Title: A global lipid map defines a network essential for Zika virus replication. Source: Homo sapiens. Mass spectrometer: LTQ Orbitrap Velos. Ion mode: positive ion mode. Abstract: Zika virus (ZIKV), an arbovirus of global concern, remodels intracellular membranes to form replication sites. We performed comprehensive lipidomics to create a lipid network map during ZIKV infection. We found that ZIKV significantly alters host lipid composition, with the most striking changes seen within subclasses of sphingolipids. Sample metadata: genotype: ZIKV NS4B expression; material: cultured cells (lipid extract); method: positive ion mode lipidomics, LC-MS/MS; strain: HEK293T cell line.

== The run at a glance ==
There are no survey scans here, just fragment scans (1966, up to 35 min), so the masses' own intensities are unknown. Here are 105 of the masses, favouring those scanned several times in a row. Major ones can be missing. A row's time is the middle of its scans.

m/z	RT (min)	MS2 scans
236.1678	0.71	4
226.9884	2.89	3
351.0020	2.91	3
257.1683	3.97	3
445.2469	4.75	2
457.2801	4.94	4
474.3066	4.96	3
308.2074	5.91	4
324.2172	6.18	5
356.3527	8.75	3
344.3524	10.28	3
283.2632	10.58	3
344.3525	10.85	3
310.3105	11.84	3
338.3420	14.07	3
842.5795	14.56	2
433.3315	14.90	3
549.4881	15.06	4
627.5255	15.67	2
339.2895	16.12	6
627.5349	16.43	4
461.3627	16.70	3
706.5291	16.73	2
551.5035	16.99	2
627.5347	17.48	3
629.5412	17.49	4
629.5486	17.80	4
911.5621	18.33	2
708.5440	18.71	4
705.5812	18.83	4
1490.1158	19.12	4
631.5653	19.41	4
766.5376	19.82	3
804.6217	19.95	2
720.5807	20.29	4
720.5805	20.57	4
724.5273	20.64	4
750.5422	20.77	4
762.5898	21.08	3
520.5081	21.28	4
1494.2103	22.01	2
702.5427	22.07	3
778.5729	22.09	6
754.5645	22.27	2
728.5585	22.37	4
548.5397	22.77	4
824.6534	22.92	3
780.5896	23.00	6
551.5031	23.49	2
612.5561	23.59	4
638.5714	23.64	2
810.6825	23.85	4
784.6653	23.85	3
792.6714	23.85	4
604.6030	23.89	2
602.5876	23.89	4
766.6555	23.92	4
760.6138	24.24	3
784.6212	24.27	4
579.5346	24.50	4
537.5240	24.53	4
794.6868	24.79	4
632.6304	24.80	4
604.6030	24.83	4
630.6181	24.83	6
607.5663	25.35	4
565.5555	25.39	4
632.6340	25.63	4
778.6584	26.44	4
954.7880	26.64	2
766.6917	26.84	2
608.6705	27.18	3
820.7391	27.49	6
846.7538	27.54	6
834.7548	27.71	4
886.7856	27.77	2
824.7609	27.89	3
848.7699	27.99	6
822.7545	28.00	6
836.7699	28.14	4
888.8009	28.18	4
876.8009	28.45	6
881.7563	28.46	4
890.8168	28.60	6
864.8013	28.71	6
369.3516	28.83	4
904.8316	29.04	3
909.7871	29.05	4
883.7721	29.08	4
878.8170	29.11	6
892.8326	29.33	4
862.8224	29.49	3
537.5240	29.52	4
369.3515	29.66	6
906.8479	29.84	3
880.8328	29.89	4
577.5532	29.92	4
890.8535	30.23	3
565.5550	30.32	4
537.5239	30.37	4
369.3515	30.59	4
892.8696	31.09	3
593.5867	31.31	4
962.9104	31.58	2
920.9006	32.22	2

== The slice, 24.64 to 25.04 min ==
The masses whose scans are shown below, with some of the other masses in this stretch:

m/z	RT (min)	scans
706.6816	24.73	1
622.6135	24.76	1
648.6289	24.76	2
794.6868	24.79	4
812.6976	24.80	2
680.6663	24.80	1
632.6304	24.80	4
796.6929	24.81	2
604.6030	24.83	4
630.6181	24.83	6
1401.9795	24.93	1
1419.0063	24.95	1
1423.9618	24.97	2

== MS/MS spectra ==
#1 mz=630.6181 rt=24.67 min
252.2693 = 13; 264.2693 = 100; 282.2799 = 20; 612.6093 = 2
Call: Tentatively the lipid Cer 42:2;O2 (C42H81NO3, [M+H-H2O]+). (p = 0.56).
Fragment ions:
- 252.2693 C17H34N+
- 264.2693 C18H34N+
- 282.2799 C18H36NO+

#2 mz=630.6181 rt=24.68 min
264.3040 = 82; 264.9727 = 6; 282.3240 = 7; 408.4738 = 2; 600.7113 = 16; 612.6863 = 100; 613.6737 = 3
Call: Composition C42H80NO2+; not identified further. This scan alone may not settle the call. Much of the strong signal is not assigned to this ion.

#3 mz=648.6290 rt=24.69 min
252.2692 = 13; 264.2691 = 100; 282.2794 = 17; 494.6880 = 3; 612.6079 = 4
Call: Appears at about the same time as scan 1, and the two masses fit one molecule, C42H81NO3, as [M+H-H2O]+ there and [M+H]+ here. Fragments are those of a ceramide. Mass fits Cer 18:1;O2/24:1, C42H81NO3, as [M+H]+.
Fragment ions:
- 252.2692 C17H34N+
- 264.2691 C18H34N+
- 282.2794 C18H36NO+

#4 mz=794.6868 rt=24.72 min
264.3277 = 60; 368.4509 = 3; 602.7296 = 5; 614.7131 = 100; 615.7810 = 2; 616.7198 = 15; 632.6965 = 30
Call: Composition C48H92NO7+; not identified further. This scan alone may not settle the call. Much of the strong signal is not assigned to this ion.

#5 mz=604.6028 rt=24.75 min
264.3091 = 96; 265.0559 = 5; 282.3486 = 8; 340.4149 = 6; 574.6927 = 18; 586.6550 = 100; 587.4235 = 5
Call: Composition C40H78NO2+; not identified further. This scan alone may not settle the call. Much of the strong signal is not assigned to this ion.

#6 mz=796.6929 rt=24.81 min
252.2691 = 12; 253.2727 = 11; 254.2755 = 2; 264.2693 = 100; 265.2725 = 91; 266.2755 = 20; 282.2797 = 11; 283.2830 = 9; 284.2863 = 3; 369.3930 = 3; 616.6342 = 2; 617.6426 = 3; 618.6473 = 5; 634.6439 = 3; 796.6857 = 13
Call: Likely the lipid HexCer 42:1;O2 (C48H93NO8, [M+H-H2O]+). What was isolated is the M+2 isotope of that ion. (p = 0.88)

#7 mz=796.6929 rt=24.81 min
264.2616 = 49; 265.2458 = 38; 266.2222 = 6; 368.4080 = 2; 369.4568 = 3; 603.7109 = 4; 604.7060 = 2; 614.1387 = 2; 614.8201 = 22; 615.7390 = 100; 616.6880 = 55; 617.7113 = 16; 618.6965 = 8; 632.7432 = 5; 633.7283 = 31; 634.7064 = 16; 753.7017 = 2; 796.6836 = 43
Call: Composition C48H92NO7+; not identified further. What was isolated is the M+2 isotope of that ion.

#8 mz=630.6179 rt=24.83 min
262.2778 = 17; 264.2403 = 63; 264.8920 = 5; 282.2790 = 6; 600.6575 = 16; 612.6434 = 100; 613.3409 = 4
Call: Comes out with scan 3, and together they fit one molecule, C42H81NO3, as [M+H]+ there and [M+H-H2O]+ here. That would make the ion C42H80NO2+.

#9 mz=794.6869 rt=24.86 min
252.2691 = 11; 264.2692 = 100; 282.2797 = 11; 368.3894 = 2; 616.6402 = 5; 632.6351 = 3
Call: Ion C48H92NO7+, likely [M+H-H2O]+ of C48H93NO8; structure open. (p = 0.99).
Fragment ions:
- 252.2691 C17H34N+
- 264.2692 C18H34N+
- 282.2797 C18H36NO+
- 616.6402 C42H82NO+

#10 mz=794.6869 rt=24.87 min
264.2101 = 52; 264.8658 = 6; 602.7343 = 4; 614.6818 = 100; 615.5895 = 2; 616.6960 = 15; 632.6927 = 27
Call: Composition C48H92NO7+; not identified further. This scan alone may not settle the call.

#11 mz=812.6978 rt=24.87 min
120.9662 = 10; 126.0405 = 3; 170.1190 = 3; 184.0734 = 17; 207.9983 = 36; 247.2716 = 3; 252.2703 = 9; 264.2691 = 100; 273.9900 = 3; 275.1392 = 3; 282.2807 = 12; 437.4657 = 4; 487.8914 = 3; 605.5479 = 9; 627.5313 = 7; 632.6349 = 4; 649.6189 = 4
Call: [M+H]+ of HexCer 18:1;O2/24:0, C48H93NO8 (rule-based lipid annotation).
Fragment ions:
- 264.2691 C18H34N+

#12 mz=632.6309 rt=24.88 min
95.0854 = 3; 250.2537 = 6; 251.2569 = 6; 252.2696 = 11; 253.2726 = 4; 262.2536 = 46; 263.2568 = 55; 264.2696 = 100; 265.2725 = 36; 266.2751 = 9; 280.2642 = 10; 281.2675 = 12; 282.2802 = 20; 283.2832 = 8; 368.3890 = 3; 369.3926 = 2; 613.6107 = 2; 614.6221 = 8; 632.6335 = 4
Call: Cer 42:1;O2, C42H83NO3, [M+H-H2O]+; ceramide by its class-specific fragments.
Fragment ions:
- 250.2537 C17H32N+
- 252.2696 C17H34N+
- 262.2536 C18H32N+
- 264.2696 C18H34N+
- 280.2642 C18H34NO+
- 282.2802 C18H36NO+
- 614.6221 C42H80NO+ loss of H2O
- 632.6335 C42H82NO2+ precursor

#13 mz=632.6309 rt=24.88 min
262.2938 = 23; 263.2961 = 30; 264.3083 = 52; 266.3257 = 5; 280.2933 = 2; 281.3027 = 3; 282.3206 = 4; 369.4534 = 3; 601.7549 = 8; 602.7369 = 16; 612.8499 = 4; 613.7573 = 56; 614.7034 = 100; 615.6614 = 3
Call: Ion formula probably C42H82NO2+. This scan alone may not settle the call. Much of the strong signal is not assigned to this ion.

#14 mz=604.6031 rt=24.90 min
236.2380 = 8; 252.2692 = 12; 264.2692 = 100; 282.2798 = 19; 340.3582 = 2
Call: ceramide; Cer 18:1;O2/22:0; C40H79NO3; [M+H-H2O]+.
Fragment ions:
- 236.2380 C16H30N+
- 252.2692 C17H34N+
- 264.2692 C18H34N+
- 282.2798 C18H36NO+

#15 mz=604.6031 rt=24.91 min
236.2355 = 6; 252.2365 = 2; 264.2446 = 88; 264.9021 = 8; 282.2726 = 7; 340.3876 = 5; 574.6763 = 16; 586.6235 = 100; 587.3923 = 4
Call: Composition C40H78NO2+; not identified further. This scan alone may not settle the call. Much of the strong signal is not assigned to this ion.

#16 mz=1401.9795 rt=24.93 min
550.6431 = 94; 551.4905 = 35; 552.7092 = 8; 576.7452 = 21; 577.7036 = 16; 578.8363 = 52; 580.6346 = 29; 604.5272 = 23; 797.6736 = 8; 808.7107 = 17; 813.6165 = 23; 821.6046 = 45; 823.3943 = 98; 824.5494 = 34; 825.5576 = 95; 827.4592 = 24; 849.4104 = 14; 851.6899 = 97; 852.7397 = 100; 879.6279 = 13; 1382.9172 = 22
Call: Ion formula probably C77H143O17P2+. This ion alone may not settle the call. Much of the strong signal is not assigned to this ion.

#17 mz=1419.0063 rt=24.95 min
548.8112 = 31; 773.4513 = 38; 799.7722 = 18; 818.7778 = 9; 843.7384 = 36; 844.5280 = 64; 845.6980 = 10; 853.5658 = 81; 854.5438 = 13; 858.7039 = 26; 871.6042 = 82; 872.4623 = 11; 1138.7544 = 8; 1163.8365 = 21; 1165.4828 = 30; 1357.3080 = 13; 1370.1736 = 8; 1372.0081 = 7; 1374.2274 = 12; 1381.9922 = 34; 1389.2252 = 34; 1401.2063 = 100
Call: Ion formula probably C77H146NO17P2+. Much of the strong signal is not assigned to this ion.

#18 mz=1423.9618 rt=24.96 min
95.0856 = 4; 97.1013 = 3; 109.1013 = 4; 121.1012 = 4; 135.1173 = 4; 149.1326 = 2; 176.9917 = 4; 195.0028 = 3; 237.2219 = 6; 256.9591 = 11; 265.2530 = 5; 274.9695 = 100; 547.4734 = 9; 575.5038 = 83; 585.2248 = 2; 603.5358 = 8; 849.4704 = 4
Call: Tentatively the lipid CL 68:4 (C77H142O17P2, [M+Na]+). (p = 0.53).
Fragment ions:
- 95.0856 C7H11+
- 121.1012 C9H13+
- 237.2219 C16H29O+
- 256.9591 C3H8NaO8P2+
- 265.2530 C18H33O+
- 274.9695 C3H10NaO9P2+

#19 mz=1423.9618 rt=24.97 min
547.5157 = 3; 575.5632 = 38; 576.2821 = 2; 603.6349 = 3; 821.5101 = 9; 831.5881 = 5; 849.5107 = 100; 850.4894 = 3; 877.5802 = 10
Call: Ion formula probably C77H142NaO17P2+. This scan alone may not settle the call. Much of the strong signal is not assigned to this ion.

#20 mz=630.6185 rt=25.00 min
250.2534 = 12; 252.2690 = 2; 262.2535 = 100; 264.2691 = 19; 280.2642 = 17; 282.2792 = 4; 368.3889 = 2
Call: This mass peaks at the same time as that of scan 3, and together they fit one molecule, C42H81NO3, as [M+H]+ there and [M+H-H2O]+ here. Tentatively the lipid Cer 42:2;O2 (C42H81NO3, [M+H-H2O]+). (p = 0.65).
Fragment ions:
- 250.2534 C17H32N+
- 262.2535 C18H32N+
- 264.2691 C18H34N+
- 280.2642 C18H34NO+

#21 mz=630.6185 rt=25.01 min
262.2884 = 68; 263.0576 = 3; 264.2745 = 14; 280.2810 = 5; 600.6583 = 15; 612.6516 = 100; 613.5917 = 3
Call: This mass peaks at the same time as that of scan 3, and the two masses fit one molecule, C42H81NO3, as [M+H]+ there and [M+H-H2O]+ here. The ion is then C42H80NO2+.

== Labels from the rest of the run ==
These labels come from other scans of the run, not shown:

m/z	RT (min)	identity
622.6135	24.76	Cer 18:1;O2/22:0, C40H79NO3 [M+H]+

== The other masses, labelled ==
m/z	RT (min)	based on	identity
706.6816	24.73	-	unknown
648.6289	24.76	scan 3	Cer 18:1;O2/24:1, C42H81NO3 [M+H]+
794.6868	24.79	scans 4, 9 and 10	probably C48H93NO8 [M+H-H2O]+
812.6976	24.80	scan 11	HexCer 18:1;O2/24:0, C48H93NO8 [M+H]+
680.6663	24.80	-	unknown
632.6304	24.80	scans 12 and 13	Cer 42:1;O2, C42H83NO3 [M+H-H2O]+
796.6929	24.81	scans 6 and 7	perhaps an isotope peak of C48H92NO7+
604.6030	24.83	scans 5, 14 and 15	Cer 18:1;O2/22:0, C40H79NO3 [M+H-H2O]+
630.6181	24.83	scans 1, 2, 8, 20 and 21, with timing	probably [M+H-H2O]+ of the molecule that gives 648.6289 (Cer 18:1;O2/24:1)
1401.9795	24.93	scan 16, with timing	probably [M+H]+ of the molecule that gives 1423.9618 (tentatively CL 68:4)
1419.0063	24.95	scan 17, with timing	probably [M+NH4]+ of the molecule that gives 1423.9618 (tentatively CL 68:4)
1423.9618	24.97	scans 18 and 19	tentatively CL 68:4, C77H142O17P2 [M+Na]+

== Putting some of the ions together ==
- At 24.76 min, 2 masses probably come from one molecule, Cer 18:1;O2/24:1 (C42H81NO3): 648.6289 [M+H]+ and 630.6181 [M+H-H2O]+.
- At 24.97 min, 3 masses probably come from one molecule, tentatively CL 68:4 (C77H142O17P2): 1423.9618 [M+Na]+, 1401.9795 [M+H]+ and 1419.0063 [M+NH4]+.